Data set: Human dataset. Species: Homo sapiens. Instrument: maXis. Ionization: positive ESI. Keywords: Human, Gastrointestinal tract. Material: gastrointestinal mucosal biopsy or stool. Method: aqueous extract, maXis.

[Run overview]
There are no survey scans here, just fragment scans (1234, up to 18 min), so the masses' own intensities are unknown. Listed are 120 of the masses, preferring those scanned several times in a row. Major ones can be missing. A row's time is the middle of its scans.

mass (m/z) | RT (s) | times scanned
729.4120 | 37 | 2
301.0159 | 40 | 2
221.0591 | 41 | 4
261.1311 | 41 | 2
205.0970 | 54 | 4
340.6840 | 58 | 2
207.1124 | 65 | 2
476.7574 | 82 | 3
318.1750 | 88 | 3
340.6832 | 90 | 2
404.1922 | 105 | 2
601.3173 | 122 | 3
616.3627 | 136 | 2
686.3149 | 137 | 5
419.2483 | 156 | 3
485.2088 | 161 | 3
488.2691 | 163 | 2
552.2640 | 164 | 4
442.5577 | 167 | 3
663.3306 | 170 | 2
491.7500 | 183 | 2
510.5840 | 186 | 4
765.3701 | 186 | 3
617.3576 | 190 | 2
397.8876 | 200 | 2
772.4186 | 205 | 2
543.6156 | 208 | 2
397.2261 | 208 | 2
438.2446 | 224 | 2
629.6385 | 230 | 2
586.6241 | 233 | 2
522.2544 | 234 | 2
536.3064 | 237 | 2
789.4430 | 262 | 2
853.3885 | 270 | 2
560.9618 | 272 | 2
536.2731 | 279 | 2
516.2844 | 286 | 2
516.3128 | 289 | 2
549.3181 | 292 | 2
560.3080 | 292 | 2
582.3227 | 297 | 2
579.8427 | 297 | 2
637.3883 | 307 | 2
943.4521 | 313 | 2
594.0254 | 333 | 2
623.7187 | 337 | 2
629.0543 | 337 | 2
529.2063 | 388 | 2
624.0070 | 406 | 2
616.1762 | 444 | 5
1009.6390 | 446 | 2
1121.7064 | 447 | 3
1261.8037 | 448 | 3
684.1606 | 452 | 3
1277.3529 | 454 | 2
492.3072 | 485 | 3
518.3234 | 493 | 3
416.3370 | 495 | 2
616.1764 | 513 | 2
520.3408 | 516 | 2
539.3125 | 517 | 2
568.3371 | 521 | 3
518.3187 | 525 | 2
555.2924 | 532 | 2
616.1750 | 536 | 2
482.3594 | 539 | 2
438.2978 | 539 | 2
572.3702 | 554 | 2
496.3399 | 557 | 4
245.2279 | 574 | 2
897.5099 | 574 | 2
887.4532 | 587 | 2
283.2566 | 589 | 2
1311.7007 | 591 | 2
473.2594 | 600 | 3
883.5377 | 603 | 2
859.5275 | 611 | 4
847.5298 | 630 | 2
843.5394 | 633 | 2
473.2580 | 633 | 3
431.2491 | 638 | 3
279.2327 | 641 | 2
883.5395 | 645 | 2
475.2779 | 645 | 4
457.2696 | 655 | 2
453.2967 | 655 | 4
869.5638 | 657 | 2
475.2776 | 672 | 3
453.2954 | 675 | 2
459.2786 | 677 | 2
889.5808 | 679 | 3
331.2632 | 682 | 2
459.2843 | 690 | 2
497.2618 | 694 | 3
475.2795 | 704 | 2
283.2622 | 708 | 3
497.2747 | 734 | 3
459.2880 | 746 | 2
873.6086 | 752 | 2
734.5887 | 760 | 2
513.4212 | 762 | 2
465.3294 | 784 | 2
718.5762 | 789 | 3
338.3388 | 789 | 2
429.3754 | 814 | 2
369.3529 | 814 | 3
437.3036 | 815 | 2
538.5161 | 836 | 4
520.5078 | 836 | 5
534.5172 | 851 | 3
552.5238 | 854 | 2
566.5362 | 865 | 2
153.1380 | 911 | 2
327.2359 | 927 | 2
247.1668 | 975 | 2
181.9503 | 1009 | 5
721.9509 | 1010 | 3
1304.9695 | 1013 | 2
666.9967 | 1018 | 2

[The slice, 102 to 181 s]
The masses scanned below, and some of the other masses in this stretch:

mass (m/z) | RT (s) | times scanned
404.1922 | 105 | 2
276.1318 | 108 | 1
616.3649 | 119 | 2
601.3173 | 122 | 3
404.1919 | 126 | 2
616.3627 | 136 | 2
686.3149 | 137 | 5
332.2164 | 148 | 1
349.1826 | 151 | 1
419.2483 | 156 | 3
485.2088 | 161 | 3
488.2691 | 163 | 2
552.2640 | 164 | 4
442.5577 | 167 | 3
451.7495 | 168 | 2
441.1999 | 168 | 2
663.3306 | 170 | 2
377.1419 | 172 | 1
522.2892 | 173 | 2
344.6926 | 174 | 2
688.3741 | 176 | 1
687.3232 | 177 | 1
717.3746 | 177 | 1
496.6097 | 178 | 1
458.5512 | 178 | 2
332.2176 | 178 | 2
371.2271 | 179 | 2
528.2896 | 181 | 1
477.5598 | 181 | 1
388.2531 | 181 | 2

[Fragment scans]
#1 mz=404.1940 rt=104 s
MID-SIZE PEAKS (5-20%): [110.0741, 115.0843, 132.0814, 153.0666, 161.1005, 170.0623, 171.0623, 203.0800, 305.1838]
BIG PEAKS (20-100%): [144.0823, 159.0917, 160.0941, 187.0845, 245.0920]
Likely formula C19H25N5O5 ([M+H]+, ion C19H26N5O5+). Likely class: Polypeptides. A better scan would help confirm this.
Ranked candidates for C19H25N5O5 [M+H]+: CC(N)C(=O)NC(C)C(=O)NC(Cc1c[nH]c2ccccc12)C(=O)NCC(=O)O (in silico): 0.20 | other: 0.80
Peaks: 132.0814: C9H10N+ | 159.0917: C10H11N2+ | 171.0623: C6H9N3O3+• | 203.0800: C11H11N2O2+ | 245.0920: C13H13N2O3+ (loss of C6H13N3O2)

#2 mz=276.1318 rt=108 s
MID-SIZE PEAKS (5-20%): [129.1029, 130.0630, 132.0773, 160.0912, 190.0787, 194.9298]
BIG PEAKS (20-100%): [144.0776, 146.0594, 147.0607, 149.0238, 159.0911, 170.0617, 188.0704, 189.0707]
Fragments with one fitting formula: 159.0911 C10H11N2+.

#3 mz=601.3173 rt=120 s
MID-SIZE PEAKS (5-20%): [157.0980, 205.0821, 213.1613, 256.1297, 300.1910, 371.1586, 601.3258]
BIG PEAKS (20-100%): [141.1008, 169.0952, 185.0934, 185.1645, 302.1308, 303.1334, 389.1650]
Likely formula C26H44N6O10 ([M+H]+, ion C26H45N6O10+). Likely class: Polypeptides.
Peaks: 169.0952: C6H11N5O+• | 185.0934: C11H11N3+• | 185.1645: C10H21N2O+ | 300.1910: C14H26N3O4+ | 302.1308: C7H20N5O8+ | 371.1586: C17H25NO8+• | 389.1650: C15H25N4O8+

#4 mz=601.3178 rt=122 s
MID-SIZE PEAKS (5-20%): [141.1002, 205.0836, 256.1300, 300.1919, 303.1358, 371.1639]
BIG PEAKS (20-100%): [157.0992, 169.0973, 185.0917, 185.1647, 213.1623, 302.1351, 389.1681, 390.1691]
Likely formula C26H44N6O10 ([M+H]+, ion C26H45N6O10+). Likely class: Polypeptides.
Peaks: 169.0973: C8H13N2O2+ | 185.0917: C8H13N2O3+ | 185.1647: C10H21N2O+ | 213.1623: C16H21+ | 300.1919: C14H26N3O4+ | 389.1681: C17H27NO9+•

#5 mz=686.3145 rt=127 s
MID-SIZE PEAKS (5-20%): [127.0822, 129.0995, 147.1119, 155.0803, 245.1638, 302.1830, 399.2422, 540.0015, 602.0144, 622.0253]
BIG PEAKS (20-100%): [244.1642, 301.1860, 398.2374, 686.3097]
Likely formula C29H47N7O10S ([M+H]+, ion C29H48N7O10S+). A better scan would help confirm this.
Ranked candidates for C29H47N7O10S [M+H]+: CSCCC(NC(C)=O)C(=O)NC(CC(=O)O)C(=O)N1CCCC1C(=O)NCC(=O)N1CCCC1C(=O)NC(CCCCN)C(=O)O (in silico): 0.17 | other: 0.83
Peaks: 147.1119: C6H15N2O2+ | 155.0803: C7H11N2O2+ | 244.1642: C11H22N3O3+ | 245.1638: C15H21N2O+ | 301.1860: C13H25N4O4+ | 686.3097: precursor

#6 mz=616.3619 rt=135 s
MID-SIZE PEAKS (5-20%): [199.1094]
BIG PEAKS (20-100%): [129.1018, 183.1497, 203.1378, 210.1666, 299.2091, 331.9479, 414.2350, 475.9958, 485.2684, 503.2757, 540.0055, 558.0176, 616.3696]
Unassigned.

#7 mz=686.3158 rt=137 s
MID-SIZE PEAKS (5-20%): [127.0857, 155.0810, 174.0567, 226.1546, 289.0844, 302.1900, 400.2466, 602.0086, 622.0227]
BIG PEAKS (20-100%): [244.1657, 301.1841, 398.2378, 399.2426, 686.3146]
Likely formula C29H47N7O10S ([M+H]+, ion C29H48N7O10S+). Likely class: Polypeptides.
Ranked candidates for C29H47N7O10S [M+H]+: CSCCC(NC(C)=O)C(=O)NC(CC(=O)O)C(=O)N1CCCC1C(=O)NCC(=O)N1CCCC1C(=O)NC(CCCCN)C(=O)O (in silico): 0.21 | other: 0.79
Peaks: 127.0857: C6H11N2O+ | 155.0810: C7H11N2O2+ | 226.1546: C11H20N3O2+ | 244.1657: C11H22N3O3+ | 686.3146: precursor

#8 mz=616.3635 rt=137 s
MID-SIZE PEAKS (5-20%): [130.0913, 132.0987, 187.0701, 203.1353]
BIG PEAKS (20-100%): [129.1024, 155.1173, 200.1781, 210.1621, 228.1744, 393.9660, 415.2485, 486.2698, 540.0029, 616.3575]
Fragments with one fitting formula: 129.1024 C6H13N2O+.

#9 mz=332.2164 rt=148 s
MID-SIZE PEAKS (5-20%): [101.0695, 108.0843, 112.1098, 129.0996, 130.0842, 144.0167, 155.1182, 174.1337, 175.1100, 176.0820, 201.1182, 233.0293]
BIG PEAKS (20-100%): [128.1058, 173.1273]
Ion formula probably C15H30N3O5+. The call may need more than this one scan.
Peaks: 128.1058: C7H14NO+ | 144.0167: C4H4N2O4+• | 155.1182: C8H15N2O+ (loss of C7H15NO4) | 173.1273: C8H17N2O2+ (loss of C7H13NO3) | 175.1100: C10H13N3+• | 176.0820: C9H10N3O+

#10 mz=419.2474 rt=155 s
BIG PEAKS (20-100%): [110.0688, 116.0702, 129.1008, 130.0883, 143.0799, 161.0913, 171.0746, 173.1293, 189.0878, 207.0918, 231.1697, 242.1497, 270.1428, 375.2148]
The ion is C18H35N4O7+. A better scan would help confirm this.
Peaks: 116.0702: C5H10NO2+ | 129.1008: C6H13N2O+ | 161.0913: C6H13N2O3+ | 189.0878: C10H11N3O+• | 207.0918: C14H11N2+ | 231.1697: C11H23N2O3+ (loss of C7H12N2O4) | 242.1497: C11H20N3O3+ (loss of C7H15NO4) | 270.1428: C12H20N3O4+ (loss of C6H15NO3)

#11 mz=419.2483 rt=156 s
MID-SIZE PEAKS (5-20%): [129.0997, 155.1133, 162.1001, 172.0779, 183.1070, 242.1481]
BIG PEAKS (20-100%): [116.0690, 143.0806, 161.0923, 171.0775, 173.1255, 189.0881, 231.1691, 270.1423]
[M+H]+ of C18H34N4O7; a weak lead is CC(C)CC(NC(=O)C(NC(=O)C(NC(=O)C(N)CO)C(C)O)C(C)C)C(=O)O or something close to it.
Ranked candidates for C18H34N4O7 [M+H]+: CC(C)CC(NC(=O)C(NC(=O)C(NC(=O)C(N)CO)C(C)O)C(C)C)C(=O)O: 0.21 | CCC(C)C(NC(=O)C(NC(=O)C(NC(=O)C(N)CO)C(C)O)C(C)C)C(=O)O (in silico): 0.04 | other: 0.75
Peaks: 143.0806: C6H11N2O2+ | 161.0923: C6H13N2O3+ | 171.0775: C10H9N3+• | 183.1070: C4H15N4O4+ | 189.0881: C10H11N3O+• | 231.1691: C11H23N2O3+ (loss of C7H12N2O4) | 242.1481: C11H20N3O3+ (loss of C7H15NO4) | 270.1423: C12H20N3O4+ (loss of C6H15NO3)

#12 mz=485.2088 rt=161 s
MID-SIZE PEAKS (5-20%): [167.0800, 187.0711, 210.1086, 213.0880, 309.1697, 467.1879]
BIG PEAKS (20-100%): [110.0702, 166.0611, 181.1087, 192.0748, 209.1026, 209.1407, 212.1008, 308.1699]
Fragments with one fitting formula: 110.0702 C5H8N3+.

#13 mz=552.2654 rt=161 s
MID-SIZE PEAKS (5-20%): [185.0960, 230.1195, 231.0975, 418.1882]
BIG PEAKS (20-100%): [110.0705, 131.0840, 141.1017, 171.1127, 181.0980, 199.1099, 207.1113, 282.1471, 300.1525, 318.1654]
Likely formula C25H37N5O9 ([M+H]+, ion C25H38N5O9+). A better scan would help confirm this.
Ranked candidates for C25H37N5O9 [M+H]+: CC(O)C(NC(=O)C(NC(=O)C1CCCN1C(=O)C(Cc1ccccc1)NC(=O)C(N)CO)C(C)O)C(=O)O (in silico): 0.15 | other: 0.85
Peaks: 110.0705: C5H8N3+ | 141.1017: C7H13N2O+ | 171.1127: C8H15N2O2+ | 185.0960: C13H13O+ | 207.1113: C11H15N2O2+ | 231.0975: C9H15N2O5+ | 282.1471: C18H20NO2+ | 318.1654: C13H24N3O6+ | 418.1882: C23H24N5O3+

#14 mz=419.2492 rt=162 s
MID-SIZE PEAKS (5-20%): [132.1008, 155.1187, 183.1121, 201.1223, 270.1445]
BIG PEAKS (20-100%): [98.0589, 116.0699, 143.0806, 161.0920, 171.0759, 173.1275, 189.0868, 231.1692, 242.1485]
[M+H]+ of C18H34N4O7; a weak lead is CC(C)CC(NC(=O)C(NC(=O)C(NC(=O)C(N)CO)C(C)O)C(C)C)C(=O)O or something close to it.
Ranked candidates for C18H34N4O7 [M+H]+: CC(C)CC(NC(=O)C(NC(=O)C(NC(=O)C(N)CO)C(C)O)C(C)C)C(=O)O: 0.22 | CCC(C)C(NC(=O)C(NC(=O)C(NC(=O)C(N)CO)C(C)O)C(C)C)C(=O)O (in silico): 0.04 | other: 0.74
Peaks: 98.0589: C5H8NO+ | 116.0699: C5H10NO2+ | 132.1008: C6H14NO2+ | 143.0806: C6H11N2O2+ | 161.0920: C6H13N2O3+ | 171.0759: C7H11N2O3+ | 173.1275: C8H17N2O2+ | 183.1121: C9H15N2O2+ | 189.0868: C7H13N2O4+ | 201.1223: C9H17N2O3+ | 231.1692: C11H23N2O3+ (loss of C7H12N2O4) | 242.1485: C11H20N3O3+ (loss of C7H15NO4) | 270.1445: C12H20N3O4+ (loss of C6H15NO3)

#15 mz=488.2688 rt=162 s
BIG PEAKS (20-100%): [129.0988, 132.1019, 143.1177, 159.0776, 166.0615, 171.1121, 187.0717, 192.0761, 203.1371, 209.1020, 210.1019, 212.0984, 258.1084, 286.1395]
Likely formula C21H37N5O8 ([M+H]+, ion C21H38N5O8+). A better scan would help confirm this.
Peaks: 132.1019: C6H14NO2+ | 143.1177: C7H15N2O+ | 159.0776: C9H9N3+• | 166.0615: C7H8N3O2+ | 171.1121: C8H15N2O2+ | 187.0717: C7H11N2O4+ | 192.0761: C9H10N3O2+ | 210.1019: C13H12N3+ | 258.1084: C10H16N3O5+ | 286.1395: C12H20N3O5+

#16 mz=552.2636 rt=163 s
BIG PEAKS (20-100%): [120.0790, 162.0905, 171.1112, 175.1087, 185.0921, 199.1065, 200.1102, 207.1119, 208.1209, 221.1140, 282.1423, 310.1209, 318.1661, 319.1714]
Likely formula C25H37N5O9 ([M+H]+, ion C25H38N5O9+). A better scan would help confirm this.
Ranked candidates for C25H37N5O9 [M+H]+: CC(O)C(NC(=O)C(NC(=O)C1CCCN1C(=O)C(Cc1ccccc1)NC(=O)C(N)CO)C(C)O)C(=O)O (in silico): 0.15 | other: 0.85
Peaks: 162.0905: C10H12NO+ | 175.1087: C10H13N3+• | 185.0921: C8H13N2O3+ | 199.1065: C9H15N2O3+ | 207.1119: C11H15N2O2+ | 208.1209: C11H16N2O2+• | 221.1140: C11H15N3O2+• | 282.1423: C13H20N3O4+ | 310.1209: C19H18O4+• | 318.1661: C13H24N3O6+

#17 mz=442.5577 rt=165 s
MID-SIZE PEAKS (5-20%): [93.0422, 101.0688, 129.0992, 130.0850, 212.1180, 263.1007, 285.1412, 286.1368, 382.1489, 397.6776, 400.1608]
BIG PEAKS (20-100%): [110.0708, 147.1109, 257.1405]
Unknown.

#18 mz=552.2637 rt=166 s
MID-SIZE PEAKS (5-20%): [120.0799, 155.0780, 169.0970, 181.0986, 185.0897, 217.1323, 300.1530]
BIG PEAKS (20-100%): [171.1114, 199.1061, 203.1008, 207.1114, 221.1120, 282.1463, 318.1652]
Likely formula C25H37N5O9 ([M+H]+, ion C25H38N5O9+). Likely class: Polypeptides.
Ranked candidates for C25H37N5O9 [M+H]+: CC(O)C(NC(=O)C(NC(=O)C1CCCN1C(=O)C(Cc1ccccc1)NC(=O)C(N)CO)C(C)O)C(=O)O (in silico): 0.19 | other: 0.81
Peaks: 120.0799: C8H10N+ | 169.0970: C8H13N2O2+ | 171.1114: C8H15N2O2+ | 185.0897: C6H11N5O2+• | 199.1061: C9H15N2O3+ | 207.1114: C11H15N2O2+ | 217.1323: C13H17N2O+ | 221.1120: C8H17N2O5+ | 300.1530: C13H22N3O5+ | 318.1652: C13H24N3O6+

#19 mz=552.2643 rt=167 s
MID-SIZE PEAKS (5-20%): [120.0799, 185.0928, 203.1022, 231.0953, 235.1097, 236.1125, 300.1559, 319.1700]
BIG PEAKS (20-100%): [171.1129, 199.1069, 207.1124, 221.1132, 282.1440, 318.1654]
Likely formula C25H37N5O9 ([M+H]+, ion C25H38N5O9+). Likely class: Polypeptides.
Ranked candidates for C25H37N5O9 [M+H]+: CC(O)C(NC(=O)C(NC(=O)C1CCCN1C(=O)C(Cc1ccccc1)NC(=O)C(N)CO)C(C)O)C(=O)O (in silico): 0.19 | other: 0.81
Peaks: 120.0799: C8H10N+ | 171.1129: C8H15N2O2+ | 199.1069: C9H15N2O3+ | 203.1022: C8H15N2O4+ | 207.1124: C11H15N2O2+ | 221.1132: C8H17N2O5+ | 282.1440: C13H20N3O4+ | 318.1654: C13H24N3O6+

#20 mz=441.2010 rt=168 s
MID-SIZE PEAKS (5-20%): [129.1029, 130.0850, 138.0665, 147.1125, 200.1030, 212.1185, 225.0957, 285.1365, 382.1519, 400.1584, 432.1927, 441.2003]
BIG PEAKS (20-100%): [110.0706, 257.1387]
Fragments with one fitting formula: 110.0706 C5H8N3+.

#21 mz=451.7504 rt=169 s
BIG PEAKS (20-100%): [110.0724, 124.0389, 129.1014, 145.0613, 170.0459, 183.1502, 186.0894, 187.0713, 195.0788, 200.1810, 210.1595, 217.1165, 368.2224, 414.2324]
No confident match or formula.

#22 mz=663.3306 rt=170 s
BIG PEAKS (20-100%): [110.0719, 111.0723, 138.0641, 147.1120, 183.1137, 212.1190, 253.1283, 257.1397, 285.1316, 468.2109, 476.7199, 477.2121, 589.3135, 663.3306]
Fragments with one fitting formula: 147.1120 C6H15N2O2+.

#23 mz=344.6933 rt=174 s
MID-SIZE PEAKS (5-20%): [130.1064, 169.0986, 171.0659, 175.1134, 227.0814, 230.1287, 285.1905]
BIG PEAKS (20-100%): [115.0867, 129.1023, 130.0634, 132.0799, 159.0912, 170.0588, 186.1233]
Fragments with one fitting formula: 132.0799 C9H10N+, 129.1023 C6H13N2O+, 115.0867 C5H11N2O+.

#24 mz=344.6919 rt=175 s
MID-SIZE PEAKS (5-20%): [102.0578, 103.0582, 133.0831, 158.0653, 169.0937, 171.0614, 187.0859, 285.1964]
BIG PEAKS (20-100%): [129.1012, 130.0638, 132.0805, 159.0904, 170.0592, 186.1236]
Fragments with one fitting formula: 132.0805 C9H10N+.

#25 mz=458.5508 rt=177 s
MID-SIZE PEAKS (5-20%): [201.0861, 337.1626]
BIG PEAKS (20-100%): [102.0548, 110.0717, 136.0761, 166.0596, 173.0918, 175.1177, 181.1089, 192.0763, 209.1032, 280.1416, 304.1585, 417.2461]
Fragments with one fitting formula: 136.0761 C8H10NO+, 102.0548 C4H8NO2+.

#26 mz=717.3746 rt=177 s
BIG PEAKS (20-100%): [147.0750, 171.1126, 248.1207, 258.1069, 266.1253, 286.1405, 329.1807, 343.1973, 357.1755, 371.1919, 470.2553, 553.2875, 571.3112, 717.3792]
Fragments with one fitting formula: 147.0750 C5H11N2O3+.

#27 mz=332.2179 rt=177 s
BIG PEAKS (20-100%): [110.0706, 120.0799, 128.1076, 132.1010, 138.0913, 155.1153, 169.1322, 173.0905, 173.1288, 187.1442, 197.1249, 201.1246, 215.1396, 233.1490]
Ion formula probably C15H30N3O5+.
Ranked candidates for C15H29N3O5 [M+H]+: Thr-Val-Leu, CC(C)CC(NC(=O)C(NC(=O)C(N)C(C)O)C(C)C)C(=O)O: 0.18 | Ser-Ile-Ile, CCC(C)C(NC(=O)C(NC(=O)C(N)CO)C(C)CC)C(=O)O: 0.03 | Val-Thr-Ile, CCC(C)C(NC(=O)C(NC(=O)C(N)C(C)C)C(C)O)C(=O)O: 0.03 | other: 0.76
Peaks: 110.0706: C5H8N3+ | 120.0799: C8H10N+ | 128.1076: C7H14NO+ | 132.1010: C6H14NO2+ | 138.0913: C8H12NO+ (loss of C7H18N2O4) | 169.1322: C9H17N2O+ (loss of C6H13NO4) | 173.0905: C7H13N2O3+ (loss of C8H17NO2) | 173.1288: C8H17N2O2+ (loss of C7H13NO3) | 187.1442: C9H19N2O2+ (loss of C6H11NO3) | 201.1246: C12H15N3+• | 215.1396: C10H19N2O3+ (loss of C5H11NO2) | 233.1490: C10H21N2O4+ (loss of C5H9NO)

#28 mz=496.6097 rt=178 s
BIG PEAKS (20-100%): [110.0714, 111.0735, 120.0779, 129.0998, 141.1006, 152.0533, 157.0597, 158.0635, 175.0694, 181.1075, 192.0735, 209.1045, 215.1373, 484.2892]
Fragments with one fitting formula: 157.0597 C6H9N2O3+.

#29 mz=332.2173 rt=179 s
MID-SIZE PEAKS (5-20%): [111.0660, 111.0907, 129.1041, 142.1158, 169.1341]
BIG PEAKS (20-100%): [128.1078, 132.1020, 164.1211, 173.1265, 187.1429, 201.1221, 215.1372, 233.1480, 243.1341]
Ion formula probably C15H30N3O5+.
Ranked candidates for C15H29N3O5 [M+H]+: Thr-Val-Leu, CC(C)CC(NC(=O)C(NC(=O)C(N)C(C)O)C(C)C)C(=O)O: 0.16 | Ser-Leu-Leu, CC(C)CC(NC(=O)C(CC(C)C)NC(=O)C(N)CO)C(=O)O: 0.08 | Val-Thr-Leu, CC(C)CC(NC(=O)C(NC(=O)C(N)C(C)C)C(C)O)C(=O)O: 0.05 | Ser-Ile-Ile, CCC(C)C(NC(=O)C(NC(=O)C(N)CO)C(C)CC)C(=O)O: 0.05 | other: 0.66
Peaks: 111.0907: C6H11N2+ | 132.1020: C6H14NO2+ | 169.1341: C9H17N2O+ (loss of C6H13NO4) | 187.1429: C9H19N2O2+ (loss of C6H11NO3) | 201.1221: C9H17N2O3+ (loss of C6H13NO2) | 215.1372: C10H19N2O3+ (loss of C5H11NO2) | 233.1480: C10H21N2O4+ (loss of C5H9NO) | 243.1341: C11H19N2O4+ (loss of C4H11NO)

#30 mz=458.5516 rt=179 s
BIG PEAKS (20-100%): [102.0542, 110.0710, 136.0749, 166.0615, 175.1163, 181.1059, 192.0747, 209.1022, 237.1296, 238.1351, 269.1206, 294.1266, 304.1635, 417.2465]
Fragments with one fitting formula: 102.0542 C4H8NO2+.

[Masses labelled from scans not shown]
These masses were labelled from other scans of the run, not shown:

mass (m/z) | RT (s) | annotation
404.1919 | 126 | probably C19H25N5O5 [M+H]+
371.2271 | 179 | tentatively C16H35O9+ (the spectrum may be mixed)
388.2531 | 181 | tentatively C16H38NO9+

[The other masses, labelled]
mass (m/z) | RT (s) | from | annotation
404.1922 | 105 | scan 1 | probably C19H25N5O5 [M+H]+
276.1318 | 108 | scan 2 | unknown
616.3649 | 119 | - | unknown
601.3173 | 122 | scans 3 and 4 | probably C26H44N6O10 [M+H]+
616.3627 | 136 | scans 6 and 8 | unknown
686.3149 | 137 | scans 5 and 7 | probably C29H47N7O10S [M+H]+
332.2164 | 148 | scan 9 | tentatively C15H30N3O5+
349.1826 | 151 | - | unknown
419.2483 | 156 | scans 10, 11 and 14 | tentatively CC(C)CC(NC(=O)C(NC(=O)C(NC(=O)C(N)CO)C(C)O)C(C)C)C(=O)O or an isomer, C18H34N4O7 [M+H]+
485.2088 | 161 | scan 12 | unknown
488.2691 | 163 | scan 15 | probably C21H37N5O8 [M+H]+
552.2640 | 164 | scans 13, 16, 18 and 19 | probably C25H37N5O9 [M+H]+
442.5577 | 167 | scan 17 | unknown
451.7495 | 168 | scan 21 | unknown
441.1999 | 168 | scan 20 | unknown
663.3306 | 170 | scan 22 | unknown
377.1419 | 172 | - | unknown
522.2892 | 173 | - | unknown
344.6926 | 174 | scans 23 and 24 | unknown
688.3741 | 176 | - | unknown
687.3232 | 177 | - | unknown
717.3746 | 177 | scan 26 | unknown
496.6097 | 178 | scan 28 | unknown
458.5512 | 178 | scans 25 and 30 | unknown
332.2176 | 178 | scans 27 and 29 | tentatively C15H30N3O5+
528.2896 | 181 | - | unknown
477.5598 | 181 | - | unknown